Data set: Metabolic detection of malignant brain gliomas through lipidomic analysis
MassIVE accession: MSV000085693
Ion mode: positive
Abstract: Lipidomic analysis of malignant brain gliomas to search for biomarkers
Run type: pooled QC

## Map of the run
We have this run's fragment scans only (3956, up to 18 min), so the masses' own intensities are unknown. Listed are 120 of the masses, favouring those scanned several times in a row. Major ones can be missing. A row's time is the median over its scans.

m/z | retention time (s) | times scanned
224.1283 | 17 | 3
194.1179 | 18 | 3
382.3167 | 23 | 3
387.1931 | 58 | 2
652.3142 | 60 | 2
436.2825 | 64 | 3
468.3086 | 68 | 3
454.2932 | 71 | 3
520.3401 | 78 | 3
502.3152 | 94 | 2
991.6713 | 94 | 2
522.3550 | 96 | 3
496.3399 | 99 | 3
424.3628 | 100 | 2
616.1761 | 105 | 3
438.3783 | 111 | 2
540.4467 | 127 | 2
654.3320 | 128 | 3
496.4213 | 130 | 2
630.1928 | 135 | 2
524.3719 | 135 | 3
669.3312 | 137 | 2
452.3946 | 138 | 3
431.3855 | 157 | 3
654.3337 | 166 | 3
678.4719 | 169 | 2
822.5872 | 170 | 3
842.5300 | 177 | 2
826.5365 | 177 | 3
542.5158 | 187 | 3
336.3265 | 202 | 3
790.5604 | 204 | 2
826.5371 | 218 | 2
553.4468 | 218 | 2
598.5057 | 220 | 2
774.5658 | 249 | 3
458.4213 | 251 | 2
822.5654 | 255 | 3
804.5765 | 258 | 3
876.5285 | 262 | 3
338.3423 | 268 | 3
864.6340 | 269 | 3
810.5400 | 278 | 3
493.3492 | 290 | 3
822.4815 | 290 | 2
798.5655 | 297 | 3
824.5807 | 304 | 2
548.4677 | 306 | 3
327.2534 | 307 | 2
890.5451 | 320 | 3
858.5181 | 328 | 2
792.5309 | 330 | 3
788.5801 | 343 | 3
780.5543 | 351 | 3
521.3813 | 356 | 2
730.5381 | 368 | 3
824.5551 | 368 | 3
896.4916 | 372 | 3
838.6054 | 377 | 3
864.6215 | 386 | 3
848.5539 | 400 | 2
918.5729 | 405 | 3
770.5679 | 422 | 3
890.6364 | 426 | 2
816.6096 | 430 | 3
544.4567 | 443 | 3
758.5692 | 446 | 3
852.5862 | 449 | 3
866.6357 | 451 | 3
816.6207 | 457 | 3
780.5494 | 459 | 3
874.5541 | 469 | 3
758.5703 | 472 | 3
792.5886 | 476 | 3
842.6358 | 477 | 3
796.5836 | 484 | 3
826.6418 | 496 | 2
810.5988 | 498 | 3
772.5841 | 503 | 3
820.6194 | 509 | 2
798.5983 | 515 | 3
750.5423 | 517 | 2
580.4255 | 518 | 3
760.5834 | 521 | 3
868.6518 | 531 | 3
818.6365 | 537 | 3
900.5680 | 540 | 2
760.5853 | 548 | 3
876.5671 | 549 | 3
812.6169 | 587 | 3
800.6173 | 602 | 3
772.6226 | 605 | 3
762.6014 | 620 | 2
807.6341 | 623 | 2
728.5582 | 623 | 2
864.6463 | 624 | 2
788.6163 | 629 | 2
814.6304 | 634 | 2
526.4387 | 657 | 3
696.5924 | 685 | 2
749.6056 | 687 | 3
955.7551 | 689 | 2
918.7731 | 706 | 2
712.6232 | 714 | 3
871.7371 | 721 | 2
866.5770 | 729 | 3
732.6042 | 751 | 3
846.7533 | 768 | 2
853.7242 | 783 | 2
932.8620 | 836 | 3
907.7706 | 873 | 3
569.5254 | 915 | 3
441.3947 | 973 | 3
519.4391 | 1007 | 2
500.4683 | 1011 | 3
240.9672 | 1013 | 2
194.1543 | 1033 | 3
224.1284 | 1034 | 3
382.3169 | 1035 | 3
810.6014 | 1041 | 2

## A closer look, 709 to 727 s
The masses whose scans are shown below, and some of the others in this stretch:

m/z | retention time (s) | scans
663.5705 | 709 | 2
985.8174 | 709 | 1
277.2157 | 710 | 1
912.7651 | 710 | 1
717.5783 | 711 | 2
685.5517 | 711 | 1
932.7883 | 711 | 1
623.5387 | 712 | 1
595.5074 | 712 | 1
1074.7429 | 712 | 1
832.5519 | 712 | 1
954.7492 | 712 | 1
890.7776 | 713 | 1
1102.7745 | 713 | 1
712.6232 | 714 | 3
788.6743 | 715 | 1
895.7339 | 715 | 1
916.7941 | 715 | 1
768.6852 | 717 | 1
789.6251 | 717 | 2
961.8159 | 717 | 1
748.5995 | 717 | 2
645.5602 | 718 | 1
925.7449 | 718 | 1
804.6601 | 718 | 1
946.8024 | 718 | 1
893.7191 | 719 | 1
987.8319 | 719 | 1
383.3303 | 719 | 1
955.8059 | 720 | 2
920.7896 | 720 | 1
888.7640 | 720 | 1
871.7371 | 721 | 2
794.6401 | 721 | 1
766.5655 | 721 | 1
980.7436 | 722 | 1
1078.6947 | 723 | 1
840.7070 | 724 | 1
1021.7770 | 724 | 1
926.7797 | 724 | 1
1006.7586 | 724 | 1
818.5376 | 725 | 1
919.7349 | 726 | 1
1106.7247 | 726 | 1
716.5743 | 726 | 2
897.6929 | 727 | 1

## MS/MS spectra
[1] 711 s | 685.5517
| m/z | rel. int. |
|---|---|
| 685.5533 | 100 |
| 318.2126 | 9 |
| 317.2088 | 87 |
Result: Ion C45H74NaO3+, likely [M+Na]+ of C45H74O3; structure open. (p = 0.81). Likely class: Steroids and steroid derivatives.
Peak formulas, by exact mass: m/z 317.2088 C18H30NaO3+; m/z 685.5533 C45H74NaO3+ precursor

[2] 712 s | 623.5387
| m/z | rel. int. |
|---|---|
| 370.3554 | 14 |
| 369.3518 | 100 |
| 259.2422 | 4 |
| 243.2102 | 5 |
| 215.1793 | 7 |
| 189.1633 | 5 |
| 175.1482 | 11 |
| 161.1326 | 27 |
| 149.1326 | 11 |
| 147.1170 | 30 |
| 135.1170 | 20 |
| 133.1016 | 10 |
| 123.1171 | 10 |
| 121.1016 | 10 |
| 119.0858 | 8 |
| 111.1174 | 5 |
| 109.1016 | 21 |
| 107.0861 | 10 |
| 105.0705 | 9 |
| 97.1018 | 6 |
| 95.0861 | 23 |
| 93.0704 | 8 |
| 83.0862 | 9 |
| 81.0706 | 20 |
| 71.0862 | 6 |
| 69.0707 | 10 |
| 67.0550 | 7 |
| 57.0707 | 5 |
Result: A weak lead: CE 15:2;O, C42H70O3, [M+H]+. (p = 0.53).
Peak formulas, by exact mass: m/z 57.0707 C4H9+; m/z 67.0550 C5H7+; m/z 69.0707 C5H9+; m/z 71.0862 C5H11+; m/z 81.0706 C6H9+; m/z 83.0862 C6H11+; m/z 93.0704 C7H9+; m/z 95.0861 C7H11+; m/z 97.1018 C7H13+; m/z 105.0705 C8H9+; m/z 107.0861 C8H11+; m/z 109.1016 C8H13+; m/z 111.1174 C8H15+; m/z 119.0858 C9H11+; m/z 121.1016 C9H13+; m/z 123.1171 C9H15+; m/z 133.1016 C10H13+; m/z 135.1170 C10H15+; m/z 147.1170 C11H15+; m/z 149.1326 C11H17+; m/z 161.1326 C12H17+; m/z 175.1482 C13H19+; m/z 189.1633 C14H21+; m/z 215.1793 C16H23+; m/z 243.2102 C18H27+; m/z 259.2422 C19H31+; m/z 369.3518 C27H45+

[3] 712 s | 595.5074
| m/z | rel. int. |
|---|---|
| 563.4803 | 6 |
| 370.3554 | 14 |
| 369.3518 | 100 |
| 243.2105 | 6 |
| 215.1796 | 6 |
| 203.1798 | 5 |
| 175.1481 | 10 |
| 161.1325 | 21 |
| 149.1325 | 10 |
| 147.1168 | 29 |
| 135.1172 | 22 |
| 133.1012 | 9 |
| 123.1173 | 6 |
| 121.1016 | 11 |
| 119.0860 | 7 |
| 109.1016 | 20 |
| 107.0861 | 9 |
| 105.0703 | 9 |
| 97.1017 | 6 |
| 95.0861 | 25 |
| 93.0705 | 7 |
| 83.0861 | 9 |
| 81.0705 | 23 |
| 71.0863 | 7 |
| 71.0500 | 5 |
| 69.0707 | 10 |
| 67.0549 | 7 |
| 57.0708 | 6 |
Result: Formula candidates: C40H67O3+, score 0.65. If right, neutral C40H66O3, [M+H]+. Under C40H67O3+: fragment formulas: 369.3518 C27H45+, 243.2105 C18H27+, 215.1796 C16H23+, 203.1798 C15H23+, 175.1481 C13H19+, 161.1325 C12H17+, 149.1325 C11H17+, 147.1168 C11H15+, 135.1172 C10H15+, 133.1012 C10H13+, 123.1173 C9H15+, 121.1016 C9H13+, 119.0860 C9H11+, 109.1016 C8H13+, 107.0861 C8H11+, 105.0703 C8H9+, 97.1017 C7H13+, 95.0861 C7H11+, 93.0705 C7H9+, 83.0861 C6H11+, 81.0705 C6H9+, 71.0863 C5H11+, 71.0500 C4H7O+, 69.0707 C5H9+, 67.0549 C5H7+, 57.0708 C4H9+.

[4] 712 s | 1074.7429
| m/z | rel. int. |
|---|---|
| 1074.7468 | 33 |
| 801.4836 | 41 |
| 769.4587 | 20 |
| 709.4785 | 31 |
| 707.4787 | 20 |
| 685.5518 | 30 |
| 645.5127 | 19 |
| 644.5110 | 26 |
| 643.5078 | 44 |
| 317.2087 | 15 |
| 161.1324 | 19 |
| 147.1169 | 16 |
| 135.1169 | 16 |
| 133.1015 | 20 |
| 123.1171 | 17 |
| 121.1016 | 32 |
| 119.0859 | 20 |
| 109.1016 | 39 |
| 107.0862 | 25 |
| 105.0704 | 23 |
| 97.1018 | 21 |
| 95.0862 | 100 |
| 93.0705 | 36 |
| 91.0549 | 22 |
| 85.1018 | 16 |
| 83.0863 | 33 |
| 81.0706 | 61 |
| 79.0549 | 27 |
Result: Low-mass fragments fit 161.1324 C12H17+, 147.1169 C11H15+, 135.1169 C10H15+, 133.1015 C10H13+, 123.1171 C9H15+, 121.1016 C9H13+, 119.0859 C9H11+, 109.1016 C8H13+, 107.0862 C8H11+, 105.0704 C8H9+, 97.1018 C7H13+, 95.0862 C7H11+, 93.0705 C7H9+, 91.0549 C7H7+, 85.1018 C6H13+, 83.0863 C6H11+, 81.0706 C6H9+, 79.0549 C6H7+. Commonly read as 91.0549 (benzyl or tropylium), though other structures fit.

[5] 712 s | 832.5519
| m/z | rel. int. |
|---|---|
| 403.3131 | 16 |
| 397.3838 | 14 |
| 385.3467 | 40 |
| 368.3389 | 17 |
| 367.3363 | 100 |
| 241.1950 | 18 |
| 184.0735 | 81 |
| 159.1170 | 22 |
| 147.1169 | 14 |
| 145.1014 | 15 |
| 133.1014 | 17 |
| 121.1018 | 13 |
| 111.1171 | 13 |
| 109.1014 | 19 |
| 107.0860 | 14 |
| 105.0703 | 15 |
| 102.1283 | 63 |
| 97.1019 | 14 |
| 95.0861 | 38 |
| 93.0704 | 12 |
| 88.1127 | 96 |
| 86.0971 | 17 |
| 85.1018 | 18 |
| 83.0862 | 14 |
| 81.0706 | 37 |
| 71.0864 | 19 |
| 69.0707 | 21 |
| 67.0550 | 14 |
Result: Low-mass fragments fit 159.1170 C12H15+, 147.1169 C11H15+, 145.1014 C11H13+, 133.1014 C10H13+, 121.1018 C9H13+, 111.1171 C8H15+, 109.1014 C8H13+, 107.0860 C8H11+, 105.0703 C8H9+, 102.1283 C6H16N+, 97.1019 C7H13+, 95.0861 C7H11+, 93.0704 C7H9+, 88.1127 C5H14N+, 86.0971 C5H12N+, 85.1018 C6H13+, 83.0862 C6H11+, 81.0706 C6H9+, 71.0864 C5H11+, 69.0707 C5H9+, 67.0550 C5H7+.

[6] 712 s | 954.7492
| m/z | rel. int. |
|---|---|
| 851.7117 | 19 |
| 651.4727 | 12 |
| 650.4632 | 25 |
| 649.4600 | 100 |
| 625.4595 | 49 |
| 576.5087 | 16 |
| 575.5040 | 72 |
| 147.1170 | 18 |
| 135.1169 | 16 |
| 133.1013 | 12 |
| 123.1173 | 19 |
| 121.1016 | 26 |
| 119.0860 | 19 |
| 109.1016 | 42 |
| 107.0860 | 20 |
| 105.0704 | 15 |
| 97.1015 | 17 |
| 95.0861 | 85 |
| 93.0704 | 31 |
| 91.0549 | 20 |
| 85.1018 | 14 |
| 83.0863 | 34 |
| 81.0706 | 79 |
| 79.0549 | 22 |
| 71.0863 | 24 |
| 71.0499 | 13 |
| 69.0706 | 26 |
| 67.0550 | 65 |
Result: Best ion formula, uncertain: C57H105KNO7+. This ion alone may not settle the call. (p = 0.65).
Peak formulas, by exact mass: m/z 67.0550 C5H7+; m/z 69.0706 C5H9+; m/z 71.0499 C4H7O+; m/z 71.0863 C5H11+; m/z 79.0549 C6H7+; m/z 81.0706 C6H9+; m/z 83.0863 C6H11+; m/z 85.1018 C6H13+; m/z 91.0549 C7H7+; m/z 93.0704 C7H9+; m/z 95.0861 C7H11+; m/z 97.1015 C7H13+; m/z 105.0704 C8H9+; m/z 107.0860 C8H11+; m/z 109.1016 C8H13+; m/z 119.0860 C9H11+; m/z 121.1016 C9H13+; m/z 123.1173 C9H15+; m/z 133.1013 C10H13+; m/z 135.1169 C10H15+; m/z 147.1170 C11H15+; m/z 575.5040 C37H67O4+; m/z 625.4595 C38H66KO4+

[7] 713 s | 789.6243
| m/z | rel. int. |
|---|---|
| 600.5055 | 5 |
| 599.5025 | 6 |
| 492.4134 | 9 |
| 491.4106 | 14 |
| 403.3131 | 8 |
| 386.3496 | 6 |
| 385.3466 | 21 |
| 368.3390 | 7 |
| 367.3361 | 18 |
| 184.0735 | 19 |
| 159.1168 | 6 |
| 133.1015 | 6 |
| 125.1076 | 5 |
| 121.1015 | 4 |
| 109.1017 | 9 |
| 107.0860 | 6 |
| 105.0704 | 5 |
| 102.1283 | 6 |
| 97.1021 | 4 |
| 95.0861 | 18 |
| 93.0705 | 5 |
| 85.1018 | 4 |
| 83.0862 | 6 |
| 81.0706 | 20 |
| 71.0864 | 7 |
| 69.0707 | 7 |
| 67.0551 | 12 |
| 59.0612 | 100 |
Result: Low-mass fragments fit 159.1168 C12H15+, 133.1015 C10H13+, 125.1076 C7H13N2+, 109.1017 C8H13+, 107.0860 C8H11+, 102.1283 C6H16N+, 95.0861 C7H11+, 93.0705 C7H9+, 83.0862 C6H11+, 81.0706 C6H9+, 71.0864 C5H11+, 69.0707 C5H9+, 67.0551 C5H7+, 59.0612 C2H7N2+.

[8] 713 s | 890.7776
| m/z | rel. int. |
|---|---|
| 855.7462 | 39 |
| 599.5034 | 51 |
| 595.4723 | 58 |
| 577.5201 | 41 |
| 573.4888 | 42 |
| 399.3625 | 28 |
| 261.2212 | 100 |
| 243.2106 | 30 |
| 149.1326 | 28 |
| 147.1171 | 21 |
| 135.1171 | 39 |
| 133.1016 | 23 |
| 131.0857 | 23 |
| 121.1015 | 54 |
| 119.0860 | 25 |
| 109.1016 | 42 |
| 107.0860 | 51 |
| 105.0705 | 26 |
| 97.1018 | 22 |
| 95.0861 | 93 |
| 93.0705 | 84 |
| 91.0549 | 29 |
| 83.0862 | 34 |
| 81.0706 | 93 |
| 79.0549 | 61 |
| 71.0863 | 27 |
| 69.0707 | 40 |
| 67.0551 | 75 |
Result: Best ion formula, uncertain: C55H104NO7+.
Peak formulas, by exact mass: m/z 67.0551 C5H7+; m/z 69.0707 C5H9+; m/z 71.0863 C5H11+; m/z 79.0549 C6H7+; m/z 81.0706 C6H9+; m/z 83.0862 C6H11+; m/z 91.0549 C7H7+; m/z 93.0705 C7H9+; m/z 95.0861 C7H11+; m/z 97.1018 C7H13+; m/z 105.0705 C8H9+; m/z 107.0860 C8H11+; m/z 109.1016 C8H13+; m/z 119.0860 C9H11+; m/z 121.1015 C9H13+; m/z 131.0857 C10H11+; m/z 133.1016 C10H13+; m/z 135.1171 C10H15+; m/z 147.1171 C11H15+; m/z 149.1326 C11H17+; m/z 243.2106 C18H27+; m/z 261.2212 C18H29O+; m/z 399.3625 C28H47O+; m/z 573.4888 C37H65O4+; m/z 577.5201 C37H69O4+; m/z 855.7462 C55H99O6+ loss of H2O + NH3

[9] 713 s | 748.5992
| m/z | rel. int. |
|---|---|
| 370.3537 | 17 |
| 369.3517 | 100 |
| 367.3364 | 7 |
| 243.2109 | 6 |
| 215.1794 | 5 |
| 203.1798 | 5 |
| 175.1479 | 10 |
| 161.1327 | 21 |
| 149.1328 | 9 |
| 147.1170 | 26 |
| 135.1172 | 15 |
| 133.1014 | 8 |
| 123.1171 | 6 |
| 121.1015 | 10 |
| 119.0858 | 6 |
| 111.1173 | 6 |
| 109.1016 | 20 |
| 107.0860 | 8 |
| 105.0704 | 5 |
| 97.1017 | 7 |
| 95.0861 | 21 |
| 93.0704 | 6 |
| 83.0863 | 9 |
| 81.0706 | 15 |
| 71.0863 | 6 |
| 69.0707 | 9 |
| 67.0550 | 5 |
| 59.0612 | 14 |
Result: Low-mass fragments fit 161.1327 C12H17+, 149.1328 C11H17+, 147.1170 C11H15+, 135.1172 C10H15+, 133.1014 C10H13+, 123.1171 C9H15+, 121.1015 C9H13+, 119.0858 C9H11+, 111.1173 C8H15+, 109.1016 C8H13+, 107.0860 C8H11+, 105.0704 C8H9+, 97.1017 C7H13+, 95.0861 C7H11+, 93.0704 C7H9+, 83.0863 C6H11+, 81.0706 C6H9+, 71.0863 C5H11+, 69.0707 C5H9+, 59.0612 C2H7N2+.

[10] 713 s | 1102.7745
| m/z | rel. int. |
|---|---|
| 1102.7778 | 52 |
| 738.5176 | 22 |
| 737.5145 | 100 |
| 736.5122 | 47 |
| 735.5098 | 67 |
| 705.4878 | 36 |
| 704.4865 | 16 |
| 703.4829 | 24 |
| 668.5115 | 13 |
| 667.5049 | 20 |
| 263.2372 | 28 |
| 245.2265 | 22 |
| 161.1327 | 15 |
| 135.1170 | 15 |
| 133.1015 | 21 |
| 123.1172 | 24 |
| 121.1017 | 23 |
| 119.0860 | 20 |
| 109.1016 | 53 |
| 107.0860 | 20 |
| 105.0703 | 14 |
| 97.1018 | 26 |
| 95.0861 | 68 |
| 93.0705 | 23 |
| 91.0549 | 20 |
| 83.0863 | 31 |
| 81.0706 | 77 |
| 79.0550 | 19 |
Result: Low-mass fragments fit 161.1327 C12H17+, 135.1170 C10H15+, 133.1015 C10H13+, 123.1172 C9H15+, 121.1017 C9H13+, 119.0860 C9H11+, 109.1016 C8H13+, 107.0860 C8H11+, 105.0703 C8H9+, 97.1018 C7H13+, 95.0861 C7H11+, 93.0705 C7H9+, 91.0549 C7H7+, 83.0863 C6H11+, 81.0706 C6H9+, 79.0550 C6H7+. Commonly read as 91.0549 (benzyl or tropylium), though other structures fit.

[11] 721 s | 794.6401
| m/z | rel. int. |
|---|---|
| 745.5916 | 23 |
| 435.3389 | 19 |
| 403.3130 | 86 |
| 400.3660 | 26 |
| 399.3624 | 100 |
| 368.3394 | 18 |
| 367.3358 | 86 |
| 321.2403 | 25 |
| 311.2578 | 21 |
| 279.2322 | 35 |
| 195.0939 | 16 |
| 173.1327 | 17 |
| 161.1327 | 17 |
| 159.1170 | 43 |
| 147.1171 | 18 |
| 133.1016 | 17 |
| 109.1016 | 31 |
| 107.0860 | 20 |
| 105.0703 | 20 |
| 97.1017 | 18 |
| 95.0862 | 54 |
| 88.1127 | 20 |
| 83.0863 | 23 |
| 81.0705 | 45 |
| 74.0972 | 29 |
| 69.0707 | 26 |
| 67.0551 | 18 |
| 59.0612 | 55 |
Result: Low-mass fragments fit 173.1327 C13H17+, 161.1327 C12H17+, 159.1170 C12H15+, 147.1171 C11H15+, 133.1016 C10H13+, 109.1016 C8H13+, 107.0860 C8H11+, 105.0703 C8H9+, 97.1017 C7H13+, 95.0862 C7H11+, 88.1127 C5H14N+, 83.0863 C6H11+, 81.0705 C6H9+, 74.0972 C4H12N+, 69.0707 C5H9+, 67.0551 C5H7+, 59.0612 C2H7N2+.

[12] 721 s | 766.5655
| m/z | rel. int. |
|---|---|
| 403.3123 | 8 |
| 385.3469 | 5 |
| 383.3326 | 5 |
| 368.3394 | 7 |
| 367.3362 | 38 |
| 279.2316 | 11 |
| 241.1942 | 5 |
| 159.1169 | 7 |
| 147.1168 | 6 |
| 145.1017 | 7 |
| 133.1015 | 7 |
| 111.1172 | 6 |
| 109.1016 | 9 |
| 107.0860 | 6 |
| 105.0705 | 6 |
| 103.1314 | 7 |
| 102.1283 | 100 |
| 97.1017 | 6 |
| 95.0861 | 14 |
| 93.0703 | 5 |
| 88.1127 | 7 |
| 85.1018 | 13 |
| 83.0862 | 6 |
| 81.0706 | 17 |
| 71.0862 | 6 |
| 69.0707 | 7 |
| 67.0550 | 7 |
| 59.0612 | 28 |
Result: Low-mass fragments fit 159.1169 C12H15+, 147.1168 C11H15+, 145.1017 C11H13+, 133.1015 C10H13+, 111.1172 C8H15+, 109.1016 C8H13+, 107.0860 C8H11+, 105.0705 C8H9+, 102.1283 C6H16N+, 97.1017 C7H13+, 95.0861 C7H11+, 93.0703 C7H9+, 88.1127 C5H14N+, 85.1018 C6H13+, 83.0862 C6H11+, 81.0706 C6H9+, 71.0862 C5H11+, 69.0707 C5H9+, 67.0550 C5H7+, 59.0612 C2H7N2+.

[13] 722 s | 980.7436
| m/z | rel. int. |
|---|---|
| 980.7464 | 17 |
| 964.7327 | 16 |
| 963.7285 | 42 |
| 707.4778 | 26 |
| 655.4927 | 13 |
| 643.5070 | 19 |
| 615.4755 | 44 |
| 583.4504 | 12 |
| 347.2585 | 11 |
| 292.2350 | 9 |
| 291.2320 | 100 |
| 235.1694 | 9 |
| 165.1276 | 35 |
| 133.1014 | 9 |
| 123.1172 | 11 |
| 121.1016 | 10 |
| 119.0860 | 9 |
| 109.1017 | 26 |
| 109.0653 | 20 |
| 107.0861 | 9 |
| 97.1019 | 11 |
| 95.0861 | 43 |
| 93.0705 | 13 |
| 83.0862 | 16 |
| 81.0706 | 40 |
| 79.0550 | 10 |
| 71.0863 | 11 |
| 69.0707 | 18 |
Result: Low-mass fragments fit 133.1014 C10H13+, 123.1172 C9H15+, 121.1016 C9H13+, 119.0860 C9H11+, 109.1017 C8H13+, 107.0861 C8H11+, 97.1019 C7H13+, 95.0861 C7H11+, 93.0705 C7H9+, 83.0862 C6H11+, 81.0706 C6H9+, 79.0550 C6H7+, 71.0863 C5H11+, 69.0707 C5H9+.

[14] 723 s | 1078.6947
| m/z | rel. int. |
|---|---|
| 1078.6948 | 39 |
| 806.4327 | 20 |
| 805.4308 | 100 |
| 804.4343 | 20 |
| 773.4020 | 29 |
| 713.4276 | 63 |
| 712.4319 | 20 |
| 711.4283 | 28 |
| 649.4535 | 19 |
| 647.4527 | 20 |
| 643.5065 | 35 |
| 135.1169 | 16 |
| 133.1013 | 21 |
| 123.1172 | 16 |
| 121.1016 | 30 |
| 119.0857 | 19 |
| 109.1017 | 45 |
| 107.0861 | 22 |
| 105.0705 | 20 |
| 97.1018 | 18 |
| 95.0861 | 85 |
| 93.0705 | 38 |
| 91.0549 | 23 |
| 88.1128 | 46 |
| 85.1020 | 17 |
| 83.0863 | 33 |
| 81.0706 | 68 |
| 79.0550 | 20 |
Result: Low-mass fragments fit 135.1169 C10H15+, 133.1013 C10H13+, 123.1172 C9H15+, 121.1016 C9H13+, 119.0857 C9H11+, 109.1017 C8H13+, 107.0861 C8H11+, 105.0705 C8H9+, 97.1018 C7H13+, 95.0861 C7H11+, 93.0705 C7H9+, 91.0549 C7H7+, 88.1128 C5H14N+, 85.1020 C6H13+, 83.0863 C6H11+, 81.0706 C6H9+, 79.0550 C6H7+. Commonly read as 91.0549 (benzyl or tropylium), though other structures fit.

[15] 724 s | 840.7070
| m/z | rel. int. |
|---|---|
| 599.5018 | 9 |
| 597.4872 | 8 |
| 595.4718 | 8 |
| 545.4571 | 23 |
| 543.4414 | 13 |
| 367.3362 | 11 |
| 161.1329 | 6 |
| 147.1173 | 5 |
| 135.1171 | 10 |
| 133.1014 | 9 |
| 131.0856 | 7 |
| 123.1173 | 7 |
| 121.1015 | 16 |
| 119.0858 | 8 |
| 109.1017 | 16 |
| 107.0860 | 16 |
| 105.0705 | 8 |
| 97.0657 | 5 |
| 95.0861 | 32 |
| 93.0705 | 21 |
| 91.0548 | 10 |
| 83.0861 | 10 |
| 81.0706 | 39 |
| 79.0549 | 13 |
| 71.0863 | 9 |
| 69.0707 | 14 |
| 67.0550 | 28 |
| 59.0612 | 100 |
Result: The ion is C53H94NO6+. (p = 0.95). Likely class: Glycerolipids.
Peak formulas, by exact mass: m/z 67.0550 C5H7+; m/z 69.0707 C5H9+; m/z 71.0863 C5H11+; m/z 79.0549 C6H7+; m/z 81.0706 C6H9+; m/z 83.0861 C6H11+; m/z 91.0548 C7H7+; m/z 93.0705 C7H9+; m/z 95.0861 C7H11+; m/z 97.0657 C6H9O+; m/z 105.0705 C8H9+; m/z 107.0860 C8H11+; m/z 109.1017 C8H13+; m/z 119.0858 C9H11+; m/z 121.1015 C9H13+; m/z 123.1173 C9H15+; m/z 131.0856 C10H11+; m/z 133.1014 C10H13+; m/z 135.1171 C10H15+; m/z 147.1173 C11H15+; m/z 161.1329 C12H17+; m/z 367.3362 C27H43+; m/z 543.4414 C35H59O4+; m/z 545.4571 C35H61O4+; m/z 595.4718 C39H63O4+; m/z 597.4872 C39H65O4+

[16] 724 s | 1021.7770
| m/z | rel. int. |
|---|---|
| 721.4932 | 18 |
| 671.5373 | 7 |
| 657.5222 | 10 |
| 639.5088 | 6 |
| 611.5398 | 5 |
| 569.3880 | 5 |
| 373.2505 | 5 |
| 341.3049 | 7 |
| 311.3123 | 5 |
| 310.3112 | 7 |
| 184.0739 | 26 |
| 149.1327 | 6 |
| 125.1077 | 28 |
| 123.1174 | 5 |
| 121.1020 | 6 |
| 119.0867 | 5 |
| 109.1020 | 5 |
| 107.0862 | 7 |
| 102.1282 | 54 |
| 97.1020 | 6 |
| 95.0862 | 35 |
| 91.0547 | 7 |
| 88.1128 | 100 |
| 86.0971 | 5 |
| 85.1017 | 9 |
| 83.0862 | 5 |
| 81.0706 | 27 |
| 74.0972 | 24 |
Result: Low-mass fragments fit 149.1327 C11H17+, 125.1077 C7H13N2+, 123.1174 C9H15+, 121.1020 C9H13+, 109.1020 C8H13+, 107.0862 C8H11+, 102.1282 C6H16N+, 97.1020 C7H13+, 95.0862 C7H11+, 91.0547 C7H7+, 88.1128 C5H14N+, 85.1017 C6H13+, 83.0862 C6H11+, 81.0706 C6H9+, 74.0972 C4H12N+.

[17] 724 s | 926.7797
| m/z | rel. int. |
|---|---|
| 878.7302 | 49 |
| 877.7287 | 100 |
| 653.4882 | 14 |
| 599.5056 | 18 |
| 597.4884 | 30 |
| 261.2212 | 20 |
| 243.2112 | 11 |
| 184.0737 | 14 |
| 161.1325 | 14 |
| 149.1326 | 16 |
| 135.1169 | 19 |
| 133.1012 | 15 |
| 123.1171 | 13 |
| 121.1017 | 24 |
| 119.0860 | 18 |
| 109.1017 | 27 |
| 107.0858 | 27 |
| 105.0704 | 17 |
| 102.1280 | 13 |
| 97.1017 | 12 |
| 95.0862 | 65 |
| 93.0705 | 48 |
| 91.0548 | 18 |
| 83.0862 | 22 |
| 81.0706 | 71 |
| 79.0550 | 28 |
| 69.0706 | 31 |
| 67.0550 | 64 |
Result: Best ion formula, uncertain: C58H104NO7+. (p = 0.52).
Peak formulas, by exact mass: m/z 67.0550 C5H7+; m/z 69.0706 C5H9+; m/z 79.0550 C6H7+; m/z 81.0706 C6H9+; m/z 83.0862 C6H11+; m/z 91.0548 C7H7+; m/z 93.0705 C7H9+; m/z 95.0862 C7H11+; m/z 97.1017 C7H13+; m/z 105.0704 C8H9+; m/z 107.0858 C8H11+; m/z 109.1017 C8H13+; m/z 119.0860 C9H11+; m/z 121.1017 C9H13+; m/z 123.1171 C9H15+; m/z 133.1012 C10H13+; m/z 135.1169 C10H15+; m/z 149.1326 C11H17+; m/z 161.1325 C12H17+; m/z 243.2112 C18H27+; m/z 261.2212 C18H29O+; m/z 597.4884 C39H65O4+; m/z 599.5056 C39H67O4+; m/z 877.7287 C57H97O6+

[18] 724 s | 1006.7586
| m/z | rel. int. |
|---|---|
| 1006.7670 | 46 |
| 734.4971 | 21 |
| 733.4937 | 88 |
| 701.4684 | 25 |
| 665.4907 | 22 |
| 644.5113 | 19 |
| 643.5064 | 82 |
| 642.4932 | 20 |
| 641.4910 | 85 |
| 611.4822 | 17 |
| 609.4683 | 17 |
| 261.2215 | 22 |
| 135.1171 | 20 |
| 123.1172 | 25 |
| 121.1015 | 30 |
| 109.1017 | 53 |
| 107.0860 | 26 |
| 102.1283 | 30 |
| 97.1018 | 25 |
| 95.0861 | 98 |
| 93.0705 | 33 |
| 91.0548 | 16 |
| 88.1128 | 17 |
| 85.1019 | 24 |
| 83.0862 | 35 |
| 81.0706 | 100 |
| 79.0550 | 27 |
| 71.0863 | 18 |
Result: Low-mass fragments fit 135.1171 C10H15+, 123.1172 C9H15+, 121.1015 C9H13+, 109.1017 C8H13+, 107.0860 C8H11+, 102.1283 C6H16N+, 97.1018 C7H13+, 95.0861 C7H11+, 93.0705 C7H9+, 91.0548 C7H7+, 88.1128 C5H14N+, 85.1019 C6H13+, 83.0862 C6H11+, 81.0706 C6H9+, 79.0550 C6H7+, 71.0863 C5H11+. Commonly read as 91.0548 (benzyl or tropylium), though other structures fit.

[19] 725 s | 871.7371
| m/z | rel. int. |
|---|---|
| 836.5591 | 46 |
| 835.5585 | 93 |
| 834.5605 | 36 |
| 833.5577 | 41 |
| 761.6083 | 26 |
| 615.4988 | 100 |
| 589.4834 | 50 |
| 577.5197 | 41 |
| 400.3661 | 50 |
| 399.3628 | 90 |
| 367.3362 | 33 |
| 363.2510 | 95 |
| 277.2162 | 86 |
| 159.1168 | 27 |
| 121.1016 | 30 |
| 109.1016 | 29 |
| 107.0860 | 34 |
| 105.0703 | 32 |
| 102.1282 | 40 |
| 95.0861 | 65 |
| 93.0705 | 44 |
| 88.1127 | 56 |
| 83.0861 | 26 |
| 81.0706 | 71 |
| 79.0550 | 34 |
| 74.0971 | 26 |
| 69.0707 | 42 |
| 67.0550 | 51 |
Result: Ion C55H99O7+, likely [M+H]+ of C55H98O7; structure open. (p = 0.85). Likely class: Glycerolipids. A better scan would help confirm this.
Peak formulas, by exact mass: m/z 67.0550 C5H7+; m/z 69.0707 C5H9+; m/z 79.0550 C6H7+; m/z 81.0706 C6H9+; m/z 83.0861 C6H11+; m/z 93.0705 C7H9+; m/z 95.0861 C7H11+; m/z 105.0703 C8H9+; m/z 107.0860 C8H11+; m/z 109.1016 C8H13+; m/z 121.1016 C9H13+; m/z 159.1168 C12H15+; m/z 277.2162 C18H29O2+; m/z 367.3362 C27H43+; m/z 399.3628 C28H47O+; m/z 577.5197 C37H69O4+; m/z 589.4834 C37H65O5+; m/z 615.4988 C39H67O5+

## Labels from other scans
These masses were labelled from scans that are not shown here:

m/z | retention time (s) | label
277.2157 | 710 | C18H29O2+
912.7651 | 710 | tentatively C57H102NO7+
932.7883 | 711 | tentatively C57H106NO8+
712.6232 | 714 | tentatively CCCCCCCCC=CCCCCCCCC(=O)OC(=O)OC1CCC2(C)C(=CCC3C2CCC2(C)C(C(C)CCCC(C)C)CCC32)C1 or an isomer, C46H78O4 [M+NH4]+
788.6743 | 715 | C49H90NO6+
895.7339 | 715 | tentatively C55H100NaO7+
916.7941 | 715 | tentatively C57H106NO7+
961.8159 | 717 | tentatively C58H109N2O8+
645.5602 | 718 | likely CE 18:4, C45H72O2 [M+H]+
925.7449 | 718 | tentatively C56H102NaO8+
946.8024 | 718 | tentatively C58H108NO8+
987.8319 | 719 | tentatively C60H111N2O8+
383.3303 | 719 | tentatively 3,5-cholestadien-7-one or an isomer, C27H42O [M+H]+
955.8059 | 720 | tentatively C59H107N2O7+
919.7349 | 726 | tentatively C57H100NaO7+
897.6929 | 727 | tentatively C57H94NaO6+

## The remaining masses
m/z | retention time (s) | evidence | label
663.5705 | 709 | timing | probably [M+H]+ of the molecule that gives 685.5517 (C45H74O3)
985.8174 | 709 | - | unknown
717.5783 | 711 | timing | probably [M+Na]+ of the molecule that gives 712.6232 (C46H78O4)
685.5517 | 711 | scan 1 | probably C45H74O3 [M+Na]+
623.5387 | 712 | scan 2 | tentatively CE 15:2;O, C42H70O3 [M+H]+
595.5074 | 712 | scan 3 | unknown
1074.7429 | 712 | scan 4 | unknown
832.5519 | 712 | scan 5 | unknown
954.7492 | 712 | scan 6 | tentatively C57H105KNO7+
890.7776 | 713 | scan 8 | tentatively C55H104NO7+
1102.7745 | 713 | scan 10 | unknown
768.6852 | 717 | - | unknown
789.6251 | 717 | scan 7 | unknown
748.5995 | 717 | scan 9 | unknown
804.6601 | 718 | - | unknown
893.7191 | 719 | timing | probably [M+Na]+ of the molecule that gives 871.7371 (C55H98O7)
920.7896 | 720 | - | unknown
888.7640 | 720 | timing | probably [M+NH4]+ of the molecule that gives 871.7371 (C55H98O7)
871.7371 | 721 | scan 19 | probably C55H98O7 [M+H]+
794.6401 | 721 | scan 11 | unknown
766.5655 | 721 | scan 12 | unknown
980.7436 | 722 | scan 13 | unknown
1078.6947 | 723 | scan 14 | unknown
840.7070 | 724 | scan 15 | C53H94NO6+
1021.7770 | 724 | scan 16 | unknown
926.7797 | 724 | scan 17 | tentatively C58H104NO7+
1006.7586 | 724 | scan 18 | unknown
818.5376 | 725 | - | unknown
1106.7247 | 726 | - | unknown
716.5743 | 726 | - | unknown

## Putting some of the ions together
- At 711 s, 2 masses probably come from one molecule, C45H74O3: 685.5517 [M+Na]+ and 663.5705 [M+H]+.
- At 714 s, 2 masses probably come from one molecule, tentatively CCCCCCCCC=CCCCCCCCC(=O)OC(=O)OC1CCC2(C)C(=CCC3C2CCC2(C)C(C(C)CCCC(C)C)CCC32)C1 or an isomer (C46H78O4): 712.6232 [M+NH4]+ and 717.5783 [M+Na]+.
- At 721 s, 3 masses probably come from one molecule, C55H98O7: 871.7371 [M+H]+, 893.7191 [M+Na]+ and 888.7640 [M+NH4]+.